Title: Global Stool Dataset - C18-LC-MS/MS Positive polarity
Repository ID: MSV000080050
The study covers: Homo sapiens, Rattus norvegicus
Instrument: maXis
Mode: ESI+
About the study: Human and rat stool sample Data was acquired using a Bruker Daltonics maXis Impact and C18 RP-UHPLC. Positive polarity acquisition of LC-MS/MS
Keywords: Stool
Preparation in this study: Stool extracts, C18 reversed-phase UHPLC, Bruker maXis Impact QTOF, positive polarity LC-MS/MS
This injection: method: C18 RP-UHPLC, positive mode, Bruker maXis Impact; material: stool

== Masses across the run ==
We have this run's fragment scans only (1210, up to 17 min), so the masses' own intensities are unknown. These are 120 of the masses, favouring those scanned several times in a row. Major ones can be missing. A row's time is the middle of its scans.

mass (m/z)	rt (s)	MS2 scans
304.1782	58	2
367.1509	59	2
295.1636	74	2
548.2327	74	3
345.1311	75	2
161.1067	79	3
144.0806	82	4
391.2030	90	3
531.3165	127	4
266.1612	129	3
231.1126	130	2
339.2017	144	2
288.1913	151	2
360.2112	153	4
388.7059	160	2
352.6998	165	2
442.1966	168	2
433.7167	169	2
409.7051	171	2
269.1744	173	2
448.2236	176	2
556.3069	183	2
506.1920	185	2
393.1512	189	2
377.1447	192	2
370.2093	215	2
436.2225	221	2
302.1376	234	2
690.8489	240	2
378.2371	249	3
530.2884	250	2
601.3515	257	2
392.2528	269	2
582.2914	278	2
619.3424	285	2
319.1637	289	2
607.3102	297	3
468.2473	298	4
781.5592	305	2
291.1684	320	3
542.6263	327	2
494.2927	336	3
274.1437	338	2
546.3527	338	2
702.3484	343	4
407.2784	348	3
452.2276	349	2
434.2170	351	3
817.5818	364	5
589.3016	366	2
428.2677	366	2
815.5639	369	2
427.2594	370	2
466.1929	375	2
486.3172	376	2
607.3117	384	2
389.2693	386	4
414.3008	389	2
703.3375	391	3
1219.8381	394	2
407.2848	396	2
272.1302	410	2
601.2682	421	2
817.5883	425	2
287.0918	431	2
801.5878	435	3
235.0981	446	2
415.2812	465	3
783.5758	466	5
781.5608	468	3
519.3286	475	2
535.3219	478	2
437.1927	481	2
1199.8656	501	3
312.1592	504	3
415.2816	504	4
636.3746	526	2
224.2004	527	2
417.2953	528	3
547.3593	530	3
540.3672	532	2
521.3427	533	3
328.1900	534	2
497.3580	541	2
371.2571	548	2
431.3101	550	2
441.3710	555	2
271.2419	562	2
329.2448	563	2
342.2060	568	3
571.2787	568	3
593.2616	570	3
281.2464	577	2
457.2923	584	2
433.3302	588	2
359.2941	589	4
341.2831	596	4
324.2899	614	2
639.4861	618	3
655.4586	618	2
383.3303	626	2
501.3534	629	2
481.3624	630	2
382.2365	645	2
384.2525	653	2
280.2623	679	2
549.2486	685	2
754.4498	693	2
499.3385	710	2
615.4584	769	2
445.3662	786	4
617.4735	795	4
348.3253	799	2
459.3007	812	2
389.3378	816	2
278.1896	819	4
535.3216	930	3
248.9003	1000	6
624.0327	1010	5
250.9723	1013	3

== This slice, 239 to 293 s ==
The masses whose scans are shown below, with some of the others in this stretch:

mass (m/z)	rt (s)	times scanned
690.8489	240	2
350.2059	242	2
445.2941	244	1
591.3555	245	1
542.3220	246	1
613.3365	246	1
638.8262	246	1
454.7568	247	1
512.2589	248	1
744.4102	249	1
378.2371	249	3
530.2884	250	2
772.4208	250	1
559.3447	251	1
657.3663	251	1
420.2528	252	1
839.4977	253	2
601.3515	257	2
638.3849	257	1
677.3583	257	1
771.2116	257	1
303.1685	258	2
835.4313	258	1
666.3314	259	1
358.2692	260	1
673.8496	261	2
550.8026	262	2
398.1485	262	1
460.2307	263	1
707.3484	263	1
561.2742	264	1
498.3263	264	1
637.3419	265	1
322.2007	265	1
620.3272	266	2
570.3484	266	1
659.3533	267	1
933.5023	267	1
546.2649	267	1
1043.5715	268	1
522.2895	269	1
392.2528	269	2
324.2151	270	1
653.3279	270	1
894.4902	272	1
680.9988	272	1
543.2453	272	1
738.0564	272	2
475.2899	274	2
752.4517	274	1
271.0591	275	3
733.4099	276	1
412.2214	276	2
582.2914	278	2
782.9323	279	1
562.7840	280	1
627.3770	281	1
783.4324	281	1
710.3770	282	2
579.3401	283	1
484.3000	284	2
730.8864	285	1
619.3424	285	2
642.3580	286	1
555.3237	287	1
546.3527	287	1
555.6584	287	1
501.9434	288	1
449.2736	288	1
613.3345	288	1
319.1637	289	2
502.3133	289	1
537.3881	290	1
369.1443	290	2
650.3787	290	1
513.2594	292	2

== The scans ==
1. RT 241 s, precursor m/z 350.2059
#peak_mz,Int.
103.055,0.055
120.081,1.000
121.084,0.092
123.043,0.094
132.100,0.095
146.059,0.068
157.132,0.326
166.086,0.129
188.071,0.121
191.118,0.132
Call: Ion C18H28N3O4+, likely [M+H]+ of C18H27N3O4; structure open.
Possible structures for C18H27N3O4 [M+H]+ (probability):
  Phe-Ala-Ile, CCC(C)C(NC(=O)C(C)NC(=O)C(N)Cc1ccccc1)C(=O)O, p=10%
  Ala-Phe-Leu, CC(C)CC(NC(=O)C(Cc1ccccc1)NC(=O)C(C)N)C(=O)O, p=5%
  none of these, p=85%
Peak assignments:
  m/z 103.055 C8H7+
  m/z 120.081 C8H10N+
  m/z 123.043 C7H7O2+
  m/z 132.100 C6H14NO2+
  m/z 146.059 C9H8NO+
  m/z 157.132 C8H17N2O+
  m/z 166.086 C9H12NO2+
  m/z 188.071 C11H10NO2+
  m/z 191.118 C11H15N2O+

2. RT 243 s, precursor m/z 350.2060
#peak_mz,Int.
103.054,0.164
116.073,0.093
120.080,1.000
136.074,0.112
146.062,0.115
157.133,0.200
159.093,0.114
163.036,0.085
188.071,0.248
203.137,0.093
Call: Ion C18H28N3O4+, likely [M+H]+ of C18H27N3O4; structure open.
Possible structures for C18H27N3O4 [M+H]+ (probability):
  Phe-Ala-Ile, CCC(C)C(NC(=O)C(C)NC(=O)C(N)Cc1ccccc1)C(=O)O, p=20%
  Ala-Phe-Leu, CC(C)CC(NC(=O)C(Cc1ccccc1)NC(=O)C(C)N)C(=O)O, p=5%
  Ala-Leu-Phe, CC(C)CC(NC(=O)C(C)N)C(=O)NC(Cc1ccccc1)C(=O)O, p=3%
  none of these, p=72%
Peak assignments:
  m/z 103.054 C8H7+
  m/z 120.080 C8H10N+
  m/z 136.074 C8H10NO+
  m/z 157.133 C8H17N2O+
  m/z 159.093 C10H11N2+
  m/z 188.071 C11H10NO2+
  m/z 203.137 C9H19N2O3+

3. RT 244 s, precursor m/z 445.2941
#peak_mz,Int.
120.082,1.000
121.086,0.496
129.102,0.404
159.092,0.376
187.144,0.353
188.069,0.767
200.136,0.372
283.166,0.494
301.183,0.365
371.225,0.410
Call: No confident formula. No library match.

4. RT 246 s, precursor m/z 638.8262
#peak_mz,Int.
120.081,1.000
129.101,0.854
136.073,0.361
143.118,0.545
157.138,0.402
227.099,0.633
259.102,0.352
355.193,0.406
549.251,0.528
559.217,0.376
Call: Low-mass fragments fit 120.081 C8H10N+. Possible markers: 120.081 (phenylalanine immonium). No confident formula. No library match.

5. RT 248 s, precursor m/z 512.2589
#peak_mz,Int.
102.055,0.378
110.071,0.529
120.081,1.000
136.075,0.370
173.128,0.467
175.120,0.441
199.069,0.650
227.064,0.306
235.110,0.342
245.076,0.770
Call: Low-mass fragments fit 120.081 C8H10N+, 102.055 C4H8NO2+. Possible markers: 120.081 (phenylalanine immonium). No confident formula. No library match.

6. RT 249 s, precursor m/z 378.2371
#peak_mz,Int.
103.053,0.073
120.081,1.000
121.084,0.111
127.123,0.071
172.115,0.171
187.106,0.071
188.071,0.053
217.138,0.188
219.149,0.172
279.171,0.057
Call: Ion C20H32N3O4+, likely [M+H]+ of C20H31N3O4; structure open. This scan alone may not settle the call.
Possible structures for C20H31N3O4 [M+H]+ (probability):
  Val-Phe-Ile, CCC(C)C(NC(=O)C(Cc1ccccc1)NC(=O)C(N)C(C)C)C(=O)O, p=7%
  Phe-Val-Ile, CCC(C)C(NC(=O)C(NC(=O)C(N)Cc1ccccc1)C(C)C)C(=O)O, p=3%
  Val-Phe-Leu, CC(C)CC(NC(=O)C(Cc1ccccc1)NC(=O)C(N)C(C)C)C(=O)O, p=3%
  none of these, p=87%
Peak assignments:
  m/z 103.053 C8H7+
  m/z 120.081 C8H10N+
  m/z 127.123 C7H15N2+
  m/z 187.106 C8H15N2O3+
  m/z 188.071 C11H10NO2+
  m/z 219.149 C13H19N2O+
  m/z 279.171 C15H23N2O3+ loss of C5H9NO

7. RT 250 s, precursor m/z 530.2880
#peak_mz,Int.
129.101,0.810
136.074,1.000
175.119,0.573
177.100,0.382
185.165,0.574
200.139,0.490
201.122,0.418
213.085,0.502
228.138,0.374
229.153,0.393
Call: No confident formula. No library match.

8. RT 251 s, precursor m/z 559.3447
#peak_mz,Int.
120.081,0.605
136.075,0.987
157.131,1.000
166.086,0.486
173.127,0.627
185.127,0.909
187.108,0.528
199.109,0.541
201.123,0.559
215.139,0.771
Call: Ion C25H47N6O8+, likely [M+H]+ of C25H46N6O8; structure open. This scan alone may not settle the call.
Peak assignments:
  m/z 120.081 C8H10N+
  m/z 136.075 C8H10NO+
  m/z 166.086 C9H12NO2+
  m/z 173.127 C8H17N2O2+
  m/z 187.108 C8H15N2O3+
  m/z 199.109 C9H15N2O3+
  m/z 201.123 C9H17N2O3+
  m/z 215.139 C10H19N2O3+

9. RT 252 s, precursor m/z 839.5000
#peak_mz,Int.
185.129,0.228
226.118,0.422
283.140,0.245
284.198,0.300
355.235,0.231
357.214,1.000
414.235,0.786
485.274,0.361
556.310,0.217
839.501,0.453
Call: No confident formula. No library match.

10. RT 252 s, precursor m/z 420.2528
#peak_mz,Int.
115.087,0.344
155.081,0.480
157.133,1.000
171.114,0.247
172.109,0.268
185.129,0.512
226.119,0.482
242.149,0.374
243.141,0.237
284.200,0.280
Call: Low-mass fragments fit 115.087 C5H11N2O+. No confident formula. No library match.

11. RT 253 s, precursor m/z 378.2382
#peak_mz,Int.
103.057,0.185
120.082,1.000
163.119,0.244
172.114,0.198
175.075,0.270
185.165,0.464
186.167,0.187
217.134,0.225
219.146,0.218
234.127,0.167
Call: [M+H]+ of C20H31N3O4; a weak lead is Val-Phe-Ile, CCC(C)C(NC(=O)C(Cc1ccccc1)NC(=O)C(N)C(C)C)C(=O)O or something close to it. This scan alone may not settle the call.
Possible structures for C20H31N3O4 [M+H]+ (probability):
  Val-Phe-Ile, CCC(C)C(NC(=O)C(Cc1ccccc1)NC(=O)C(N)C(C)C)C(=O)O, p=8%
  Phe-Val-Ile, CCC(C)C(NC(=O)C(NC(=O)C(N)Cc1ccccc1)C(C)C)C(=O)O, p=4%
  Val-Phe-Leu, CC(C)CC(NC(=O)C(Cc1ccccc1)NC(=O)C(N)C(C)C)C(=O)O, p=3%
  none of these, p=85%
Peak assignments:
  m/z 120.082 C8H10N+
  m/z 175.075 C11H11O2+
  m/z 185.165 C10H21N2O+
  m/z 217.134 C13H17N2O+
  m/z 234.127 C17H16N+

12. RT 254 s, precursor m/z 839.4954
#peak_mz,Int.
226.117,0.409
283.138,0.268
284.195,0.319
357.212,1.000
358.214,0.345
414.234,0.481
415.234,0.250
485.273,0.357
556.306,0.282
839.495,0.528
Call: No confident formula. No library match.

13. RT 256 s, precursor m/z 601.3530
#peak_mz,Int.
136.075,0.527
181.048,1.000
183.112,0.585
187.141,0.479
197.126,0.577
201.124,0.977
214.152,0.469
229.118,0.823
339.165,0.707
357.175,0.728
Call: Ion C27H49N6O9+, likely [M+H]+ of C27H48N6O9; structure open. Class: Carboxylic acids and derivatives. This scan alone may not settle the call.
Peak assignments:
  m/z 136.075 C8H10NO+
  m/z 183.112 C9H15N2O2+
  m/z 201.124 C9H17N2O3+

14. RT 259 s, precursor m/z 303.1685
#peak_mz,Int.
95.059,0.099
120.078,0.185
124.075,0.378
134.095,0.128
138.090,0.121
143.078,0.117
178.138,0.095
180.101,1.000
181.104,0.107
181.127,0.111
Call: Ion C17H23N2O3+, likely [M+H]+ of C17H22N2O3; structure open. This scan alone may not settle the call.
Peak assignments:
  m/z 95.059 C5H7N2+
  m/z 124.075 C7H10NO+
  m/z 134.095 C9H12N+
  m/z 138.090 C8H12NO+
  m/z 180.101 C10H14NO2+

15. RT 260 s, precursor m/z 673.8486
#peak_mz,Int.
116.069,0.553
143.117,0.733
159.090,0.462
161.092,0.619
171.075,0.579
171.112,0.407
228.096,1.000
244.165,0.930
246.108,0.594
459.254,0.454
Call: Low-mass fragments fit 116.069 C5H10NO2+. No confident formula. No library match.

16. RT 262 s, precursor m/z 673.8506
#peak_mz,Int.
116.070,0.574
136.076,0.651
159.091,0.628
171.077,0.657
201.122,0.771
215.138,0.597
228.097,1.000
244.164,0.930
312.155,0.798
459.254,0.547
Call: Low-mass fragments fit 116.070 C5H10NO2+. No confident formula. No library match.

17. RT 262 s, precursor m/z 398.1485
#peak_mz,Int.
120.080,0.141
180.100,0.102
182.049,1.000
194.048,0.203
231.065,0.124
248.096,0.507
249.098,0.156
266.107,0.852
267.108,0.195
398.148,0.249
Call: Best ion formula, uncertain: C16H24N5O5S+.
Possible structures for C16H23N5O5S [M+H]+ (probability):
  2-Methylthioribosyl-trans-zeatin, CSc1nc(NCC=C(C)CO)c2ncn(C3OC(CO)C(O)C3O)c2n1, p=40%
  CSc1nc(NC(O)C=C(C)C)c2ncn(C3OC(CO)C(O)C3O)c2n1, p=3%
  none of these, p=57%
Peak assignments:
  m/z 120.080 C8H10N+
  m/z 266.107 C11H16N5OS+
  m/z 398.148 C16H24N5O5S+ (precursor)

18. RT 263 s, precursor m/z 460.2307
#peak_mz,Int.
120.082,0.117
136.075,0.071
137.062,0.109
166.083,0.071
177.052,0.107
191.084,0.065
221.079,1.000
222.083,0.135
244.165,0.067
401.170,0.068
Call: Best ion formula, uncertain: C25H34NO7+. This scan alone may not settle the call.
Peak assignments:
  m/z 120.082 C8H10N+
  m/z 136.075 C8H10NO+
  m/z 191.084 C15H11+
  m/z 221.079 C12H13O4+

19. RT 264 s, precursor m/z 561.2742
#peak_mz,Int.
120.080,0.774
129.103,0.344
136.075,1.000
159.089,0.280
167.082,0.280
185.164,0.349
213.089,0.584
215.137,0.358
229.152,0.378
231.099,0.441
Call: No confident formula. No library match.

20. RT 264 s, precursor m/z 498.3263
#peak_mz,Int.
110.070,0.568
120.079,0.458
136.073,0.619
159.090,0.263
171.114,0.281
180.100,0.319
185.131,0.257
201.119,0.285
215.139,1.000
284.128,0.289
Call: Ion C24H44N5O6+, likely [M+H]+ of C24H43N5O6; structure open. This scan alone may not settle the call.
Peak assignments:
  m/z 110.070 C5H8N3+
  m/z 120.079 C8H10N+
  m/z 159.090 C10H11N2+
  m/z 171.114 C8H15N2O2+
  m/z 185.131 C14H17+
  m/z 215.139 C10H19N2O3+

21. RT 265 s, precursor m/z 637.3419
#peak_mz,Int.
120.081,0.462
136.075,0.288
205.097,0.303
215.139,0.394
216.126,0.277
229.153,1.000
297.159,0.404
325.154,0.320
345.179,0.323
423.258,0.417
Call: Low-mass fragments fit 120.081 C8H10N+. Possible markers: 120.081 (phenylalanine immonium). No confident formula. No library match.

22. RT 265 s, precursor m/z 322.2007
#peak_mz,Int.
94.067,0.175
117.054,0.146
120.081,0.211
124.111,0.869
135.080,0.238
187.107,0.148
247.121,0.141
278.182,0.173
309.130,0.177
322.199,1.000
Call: Best ion formula, uncertain: C18H28NO4+.

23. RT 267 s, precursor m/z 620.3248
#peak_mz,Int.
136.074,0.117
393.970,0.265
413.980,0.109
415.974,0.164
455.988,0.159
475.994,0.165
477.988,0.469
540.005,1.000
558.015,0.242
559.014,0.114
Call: No confident formula. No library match.

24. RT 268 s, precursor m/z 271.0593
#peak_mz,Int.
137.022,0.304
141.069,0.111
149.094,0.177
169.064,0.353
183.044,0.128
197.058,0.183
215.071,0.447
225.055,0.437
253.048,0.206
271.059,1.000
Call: Ion formula C15H11O5+; adduct and structure open.
Peak assignments:
  m/z 137.022 C7H5O3+
  m/z 141.069 C11H9+
  m/z 169.064 C12H9O+
  m/z 183.044 C12H7O2+ loss of C3H4O3
  m/z 197.058 C13H9O2+ loss of C2H2O3
  m/z 215.071 C13H11O3+ loss of C2O2
  m/z 225.055 C14H9O3+ loss of CH2O2
  m/z 253.048 C15H9O4+ loss of H2O
  m/z 271.059 C15H11O5+ (precursor)

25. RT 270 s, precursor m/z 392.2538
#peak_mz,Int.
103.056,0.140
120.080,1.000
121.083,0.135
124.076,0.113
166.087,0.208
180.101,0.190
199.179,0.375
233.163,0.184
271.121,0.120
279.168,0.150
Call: Best ion formula, uncertain: C21H34N3O4+.
Possible structures for C21H33N3O4 [M+H]+ (probability):
  Phe-Leu-Ile, CCC(C)C(NC(=O)C(CC(C)C)NC(=O)C(N)Cc1ccccc1)C(=O)O, p=10%
  Phe-Ile-Ile, CCC(C)C(NC(=O)C(NC(=O)C(N)Cc1ccccc1)C(C)CC)C(=O)O, p=7%
  Leu-Phe-Leu, CC(C)CC(N)C(=O)NC(Cc1ccccc1)C(=O)NC(CC(C)C)C(=O)O, p=6%
  Leu-Leu-Phe, CC(C)CC(N)C(=O)NC(CC(C)C)C(=O)NC(Cc1ccccc1)C(=O)O, p=5%
  Phe-Leu-Leu, CC(C)CC(NC(=O)C(CC(C)C)NC(=O)C(N)Cc1ccccc1)C(=O)O, p=4%
  none of these, p=68%
Peak assignments:
  m/z 103.056 C8H7+
  m/z 120.080 C8H10N+
  m/z 124.076 C7H10NO+
  m/z 166.087 C9H12NO2+
  m/z 180.101 C10H14NO2+
  m/z 199.179 C11H23N2O+
  m/z 233.163 C14H21N2O+
  m/z 279.168 C15H23N2O3+

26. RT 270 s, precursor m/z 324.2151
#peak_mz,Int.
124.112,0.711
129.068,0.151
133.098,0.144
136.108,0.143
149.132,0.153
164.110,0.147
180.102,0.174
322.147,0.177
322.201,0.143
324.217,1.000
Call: Low-mass fragments fit 124.112 C8H14N+. No confident formula. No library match.

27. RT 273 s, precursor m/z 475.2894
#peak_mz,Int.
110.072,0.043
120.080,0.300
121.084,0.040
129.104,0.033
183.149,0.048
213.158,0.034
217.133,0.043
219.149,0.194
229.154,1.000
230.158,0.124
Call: Ion formula C25H39N4O5+; adduct and structure open.
Peak assignments:
  m/z 110.072 C5H8N3+
  m/z 120.080 C8H10N+
  m/z 183.149 C10H19N2O+
  m/z 217.133 C13H17N2O+
  m/z 219.149 C13H19N2O+
  m/z 229.154 C11H21N2O3+

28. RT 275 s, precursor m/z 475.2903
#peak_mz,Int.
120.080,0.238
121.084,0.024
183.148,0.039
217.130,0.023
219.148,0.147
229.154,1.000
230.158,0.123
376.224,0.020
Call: Ion formula C25H39N4O5+; adduct and structure open.
Peak assignments:
  m/z 120.080 C8H10N+
  m/z 219.148 C13H19N2O+
  m/z 229.154 C11H21N2O3+

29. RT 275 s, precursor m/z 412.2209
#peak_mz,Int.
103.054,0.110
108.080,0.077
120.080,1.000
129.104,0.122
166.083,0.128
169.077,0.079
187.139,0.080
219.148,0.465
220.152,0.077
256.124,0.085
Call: Best ion formula, uncertain: C23H30N3O4+.
Peak assignments:
  m/z 103.054 C8H7+
  m/z 108.080 C7H10N+
  m/z 120.080 C8H10N+
  m/z 166.083 C4H12N3O4+
  m/z 169.077 C11H9N2+
  m/z 219.148 C13H19N2O+

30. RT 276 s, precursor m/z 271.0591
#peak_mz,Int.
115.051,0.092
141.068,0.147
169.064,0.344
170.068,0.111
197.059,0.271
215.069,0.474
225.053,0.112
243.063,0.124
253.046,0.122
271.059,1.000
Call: Ion formula C15H11O5+; adduct and structure open. Class: Isoflavonoids.
Peak assignments:
  m/z 141.068 C11H9+
  m/z 169.064 C12H9O+
  m/z 197.059 C13H9O2+ loss of C2H2O3
  m/z 215.069 C13H11O3+ loss of C2O2
  m/z 225.053 C14H9O3+ loss of CH2O2
  m/z 243.063 C14H11O4+ loss of CO
  m/z 271.059 C15H11O5+ (precursor)

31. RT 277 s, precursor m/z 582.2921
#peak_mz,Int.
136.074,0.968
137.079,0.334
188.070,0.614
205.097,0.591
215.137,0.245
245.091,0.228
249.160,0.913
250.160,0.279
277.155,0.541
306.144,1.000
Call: Ion C30H40N5O7+, likely [M+H]+ of C30H39N5O7; structure open. Class: Polypeptides.
Possible structures for C30H39N5O7 [M+H]+ (probability):
  CCC(C)C(NC(=O)C(N)Cc1ccc(O)cc1)C(=O)NC(C(=O)NC(Cc1c[nH]c2ccccc12)C(=O)O)C(C)O (in silico), p=9%
  CC(C)CC(NC(=O)C(N)Cc1ccc(O)cc1)C(=O)NC(C(=O)NC(Cc1c[nH]c2ccccc12)C(=O)O)C(C)O (in silico), p=6%
  none of these, p=85%
Peak assignments:
  m/z 136.074 C8H10NO+
  m/z 188.070 C11H10NO2+
  m/z 205.097 C11H13N2O2+
  m/z 215.137 C10H19N2O3+
  m/z 245.091 C13H13N2O3+
  m/z 249.160 C14H21N2O2+
  m/z 250.160 C18H20N+
  m/z 306.144 C15H20N3O4+

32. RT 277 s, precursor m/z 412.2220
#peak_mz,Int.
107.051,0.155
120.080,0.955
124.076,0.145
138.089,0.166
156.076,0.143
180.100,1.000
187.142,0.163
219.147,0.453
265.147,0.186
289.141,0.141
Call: Best ion formula, uncertain: C23H30N3O4+. This scan alone may not settle the call.
Possible structures for C23H29N3O4 [M+H]+ (probability):
  Val-Phe-Phe, CC(C)C(N)C(=O)NC(Cc1ccccc1)C(=O)NC(Cc1ccccc1)C(=O)O, p=23%
  Phe-Val-Phe, CC(C)C(NC(=O)C(N)Cc1ccccc1)C(=O)NC(Cc1ccccc1)C(=O)O, p=8%
  Phe-Phe-Val, CC(C)C(NC(=O)C(Cc1ccccc1)NC(=O)C(N)Cc1ccccc1)C(=O)O, p=5%
  none of these, p=64%
Peak assignments:
  m/z 120.080 C8H10N+
  m/z 124.076 C7H10NO+
  m/z 138.089 C8H12NO+
  m/z 156.076 C6H10N3O2+
  m/z 180.100 C10H14NO2+
  m/z 187.142 C9H19N2O2+
  m/z 219.147 C13H19N2O+
  m/z 289.141 C17H21O4+

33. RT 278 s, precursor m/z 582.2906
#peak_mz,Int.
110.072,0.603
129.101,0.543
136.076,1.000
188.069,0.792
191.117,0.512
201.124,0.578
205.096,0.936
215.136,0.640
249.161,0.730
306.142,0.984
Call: Ion C30H40N5O7+, likely [M+H]+ of C30H39N5O7; structure open. Class: Polypeptides. This scan alone may not settle the call.
Possible structures for C30H39N5O7 [M+H]+ (probability):
  CCC(C)C(NC(=O)C(N)Cc1ccc(O)cc1)C(=O)NC(C(=O)NC(Cc1c[nH]c2ccccc12)C(=O)O)C(C)O (in silico), p=8%
  CC(C)CC(NC(=O)C(N)Cc1ccc(O)cc1)C(=O)NC(C(=O)NC(Cc1c[nH]c2ccccc12)C(=O)O)C(C)O (in silico), p=5%
  none of these, p=87%
Peak assignments:
  m/z 110.072 C5H8N3+
  m/z 129.101 C6H13N2O+
  m/z 136.076 C8H10NO+
  m/z 188.069 C11H10NO2+
  m/z 191.117 C11H15N2O+
  m/z 201.124 C9H17N2O3+
  m/z 205.096 C11H13N2O2+

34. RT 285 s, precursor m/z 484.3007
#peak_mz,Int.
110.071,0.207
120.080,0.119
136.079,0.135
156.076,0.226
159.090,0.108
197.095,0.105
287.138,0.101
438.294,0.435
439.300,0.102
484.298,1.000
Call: Losses from the precursor: CH2O2 to 438.294. Candidate ion formulas, none certain: C24H42N3O7+ 0.48. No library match.

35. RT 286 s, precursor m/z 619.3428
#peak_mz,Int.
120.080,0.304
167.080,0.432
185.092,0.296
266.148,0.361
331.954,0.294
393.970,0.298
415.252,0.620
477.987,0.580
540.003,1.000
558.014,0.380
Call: Best ion formula, uncertain: C30H47N6O8+. This scan alone may not settle the call.
Peak assignments:
  m/z 120.080 C8H10N+
  m/z 185.092 C8H13N2O3+
  m/z 266.148 C13H20N3O3+

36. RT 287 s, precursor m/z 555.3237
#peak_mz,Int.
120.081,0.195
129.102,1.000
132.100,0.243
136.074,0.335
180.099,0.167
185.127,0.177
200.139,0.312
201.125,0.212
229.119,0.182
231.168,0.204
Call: Low-mass fragments fit 120.081 C8H10N+. Possible markers: 120.081 (phenylalanine immonium). No confident formula. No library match.

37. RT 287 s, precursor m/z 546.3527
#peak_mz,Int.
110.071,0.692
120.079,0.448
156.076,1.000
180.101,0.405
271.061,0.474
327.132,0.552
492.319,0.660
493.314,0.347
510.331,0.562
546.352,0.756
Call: [M+H]+ of C30H47N3O6; a weak lead is His-CA, CC(CCC(=O)NC(Cc1cnc[nH]1)C(=O)O)C1CCC2C3C(O)CC4CC(O)CCC4(C)C3CC(O)C12C or something close to it. This scan alone may not settle the call.
Possible structures for C30H47N3O6 [M+H]+ (probability):
  His-CA, CC(CCC(=O)NC(Cc1cnc[nH]1)C(=O)O)C1CCC2C3C(O)CC4CC(O)CCC4(C)C3CC(O)C12C, p=12%
  CC(CCC(=O)c1ncc(CC(N)C(=O)O)[nH]1)C1CCC2C3C(O)CC4CC(O)CCC4(C)C3CC(O)C12C, p=12%
  none of these, p=76%
Peak assignments:
  m/z 110.071 C5H8N3+
  m/z 120.079 C8H10N+
  m/z 156.076 C6H10N3O2+
  m/z 180.101 C10H14NO2+
  m/z 271.061 C15H11O5+
  m/z 492.319 C30H42N3O3+ loss of 3 H2O
  m/z 510.331 C30H44N3O4+ loss of 2 H2O
  m/z 546.352 C30H48N3O6+ (precursor)

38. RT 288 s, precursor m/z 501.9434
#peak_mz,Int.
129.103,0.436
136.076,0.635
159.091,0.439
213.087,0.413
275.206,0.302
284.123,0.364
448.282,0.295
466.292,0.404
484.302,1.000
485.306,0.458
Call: Low-mass fragments fit 129.103 C6H13N2O+. No confident formula. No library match.

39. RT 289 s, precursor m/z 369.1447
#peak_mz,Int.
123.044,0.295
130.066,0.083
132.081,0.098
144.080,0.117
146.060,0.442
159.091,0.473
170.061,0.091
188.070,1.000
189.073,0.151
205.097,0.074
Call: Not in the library, but it fragments like a known compound (O=C(CCc1ccccc1)NC(Cc1c[nH]c2ccccc12)C(=O)O) offset by +31.9898 = +O2. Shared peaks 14, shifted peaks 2. Likely C20H20N2O5, observed as [M+H]+. Reads as two more oxygens. Treat the relationship as a lead only.
Peak assignments:
  m/z 123.044 C7H7O2+
  m/z 130.066 C9H8N+
  m/z 132.081 C9H10N+
  m/z 144.080 C10H10N+
  m/z 146.060 C9H8NO+
  m/z 159.091 C10H11N2+
  m/z 170.061 C11H8NO+
  m/z 188.070 C11H10NO2+
  m/z 205.097 C11H13N2O2+

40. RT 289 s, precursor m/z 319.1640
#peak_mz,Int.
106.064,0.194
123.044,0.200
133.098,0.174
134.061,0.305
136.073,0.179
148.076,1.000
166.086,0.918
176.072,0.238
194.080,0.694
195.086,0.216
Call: Ion C17H23N2O4+, likely [M+H]+ of C17H22N2O4; structure open.
Peak assignments:
  m/z 106.064 C7H8N+
  m/z 123.044 C7H7O2+
  m/z 133.098 C5H13N2O2+
  m/z 134.061 C8H8NO+
  m/z 148.076 C9H10NO+
  m/z 166.086 C9H12NO2+
  m/z 194.080 C10H12NO3+

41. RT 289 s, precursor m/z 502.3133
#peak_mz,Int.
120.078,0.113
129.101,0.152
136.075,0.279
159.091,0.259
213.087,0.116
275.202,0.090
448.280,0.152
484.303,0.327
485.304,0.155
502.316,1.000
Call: Losses from the precursor: H2O to 484.303, 3 H2O to 448.280. Candidate ion formulas, none certain: C24H44N3O8+ 0.24. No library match.

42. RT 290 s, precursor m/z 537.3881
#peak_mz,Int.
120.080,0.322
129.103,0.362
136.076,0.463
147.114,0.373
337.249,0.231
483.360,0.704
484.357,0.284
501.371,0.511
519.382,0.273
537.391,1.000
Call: Ion C30H53N2O6+, likely [M+H]+ of C30H52N2O6; structure open.
Possible structures for C30H52N2O6 [M+H]+ (probability):
  Lys-CA, CC(CCC(=O)NC(CCCCN)C(=O)O)C1CCC2C3C(O)CC4CC(O)CCC4(C)C3CC(O)C12C, p=20%
  Lys-bMCA, CC(CCC(=O)NC(CCCCN)C(=O)O)C1CCC2C3C(O)C(O)C4CC(O)CCC4(C)C3CCC12C (in silico), p=3%
  none of these, p=77%
Peak assignments:
  m/z 120.080 C8H10N+
  m/z 129.103 C6H13N2O+
  m/z 136.076 C8H10NO+
  m/z 147.114 C6H15N2O2+
  m/z 337.249 C19H33N2O3+
  m/z 483.360 C30H47N2O3+ loss of 3 H2O
  m/z 484.357 C27H50NO6+ loss of C3H3N
  m/z 501.371 C30H49N2O4+ loss of 2 H2O
  m/z 519.382 C30H51N2O5+ loss of H2O
  m/z 537.391 C30H53N2O6+ (precursor)

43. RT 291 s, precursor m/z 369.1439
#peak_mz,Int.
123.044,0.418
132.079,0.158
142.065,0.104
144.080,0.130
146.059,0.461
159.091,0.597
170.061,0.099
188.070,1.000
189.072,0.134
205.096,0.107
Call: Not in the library, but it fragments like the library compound (O=C(CCc1ccccc1)NC(Cc1c[nH]c2ccccc12)C(=O)O) offset by +31.9898 = +O2. 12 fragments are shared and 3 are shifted. That gives C20H20N2O5 ([M+H]+). Likely change: two more oxygens. The scaffold is a hypothesis.
Peak assignments:
  m/z 123.044 C7H7O2+
  m/z 142.065 C10H8N+
  m/z 144.080 C10H10N+
  m/z 146.059 C9H8NO+
  m/z 159.091 C10H11N2+
  m/z 170.061 C11H8NO+
  m/z 188.070 C11H10NO2+
  m/z 205.096 C11H13N2O2+

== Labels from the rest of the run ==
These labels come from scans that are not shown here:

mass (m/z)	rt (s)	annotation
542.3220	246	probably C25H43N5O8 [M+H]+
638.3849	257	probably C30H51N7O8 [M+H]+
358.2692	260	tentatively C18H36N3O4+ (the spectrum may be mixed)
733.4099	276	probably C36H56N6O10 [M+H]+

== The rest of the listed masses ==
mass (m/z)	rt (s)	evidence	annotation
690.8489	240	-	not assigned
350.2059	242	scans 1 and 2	probably C18H27N3O4 [M+H]+
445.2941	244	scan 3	not assigned
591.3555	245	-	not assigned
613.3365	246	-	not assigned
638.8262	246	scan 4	not assigned
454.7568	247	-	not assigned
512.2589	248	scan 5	not assigned
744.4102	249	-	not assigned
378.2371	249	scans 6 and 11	tentatively Val-Phe-Ile or an isomer, C20H31N3O4 [M+H]+
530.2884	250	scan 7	not assigned
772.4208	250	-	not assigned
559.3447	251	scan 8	probably C25H46N6O8 [M+H]+
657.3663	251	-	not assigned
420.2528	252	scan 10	not assigned
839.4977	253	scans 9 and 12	not assigned
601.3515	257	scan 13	probably C27H48N6O9 [M+H]+
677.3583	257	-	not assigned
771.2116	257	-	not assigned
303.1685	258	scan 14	probably C17H22N2O3 [M+H]+
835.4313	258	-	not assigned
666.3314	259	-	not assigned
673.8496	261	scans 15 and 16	not assigned
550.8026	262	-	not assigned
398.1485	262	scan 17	tentatively C16H24N5O5S+
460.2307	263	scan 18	tentatively C25H34NO7+
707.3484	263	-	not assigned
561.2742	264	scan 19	not assigned
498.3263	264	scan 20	probably C24H43N5O6 [M+H]+
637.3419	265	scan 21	not assigned
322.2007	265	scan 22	tentatively C18H28NO4+
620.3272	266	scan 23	not assigned
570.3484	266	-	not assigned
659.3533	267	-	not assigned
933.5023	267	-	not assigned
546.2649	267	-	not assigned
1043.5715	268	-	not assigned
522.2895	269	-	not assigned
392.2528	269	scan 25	tentatively C21H34N3O4+
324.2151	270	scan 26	not assigned
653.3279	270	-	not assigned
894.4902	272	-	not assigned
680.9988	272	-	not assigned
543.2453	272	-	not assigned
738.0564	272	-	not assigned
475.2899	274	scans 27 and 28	C25H39N4O5+
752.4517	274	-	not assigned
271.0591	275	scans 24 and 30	C15H11O5+
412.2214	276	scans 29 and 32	tentatively C23H30N3O4+
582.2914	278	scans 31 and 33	probably C30H39N5O7 [M+H]+
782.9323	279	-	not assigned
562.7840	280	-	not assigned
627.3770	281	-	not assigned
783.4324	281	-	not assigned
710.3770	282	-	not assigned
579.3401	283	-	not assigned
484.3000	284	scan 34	not assigned
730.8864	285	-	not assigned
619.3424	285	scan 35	tentatively C30H47N6O8+
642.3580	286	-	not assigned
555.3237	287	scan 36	not assigned
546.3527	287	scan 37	tentatively His-CA or an isomer, C30H47N3O6 [M+H]+
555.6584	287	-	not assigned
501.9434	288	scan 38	not assigned
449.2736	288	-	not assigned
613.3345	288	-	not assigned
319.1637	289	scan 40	probably C17H22N2O4 [M+H]+
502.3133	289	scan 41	not assigned
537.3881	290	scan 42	probably C30H52N2O6 [M+H]+
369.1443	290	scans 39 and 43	probably C20H20N2O5 [M+H]+
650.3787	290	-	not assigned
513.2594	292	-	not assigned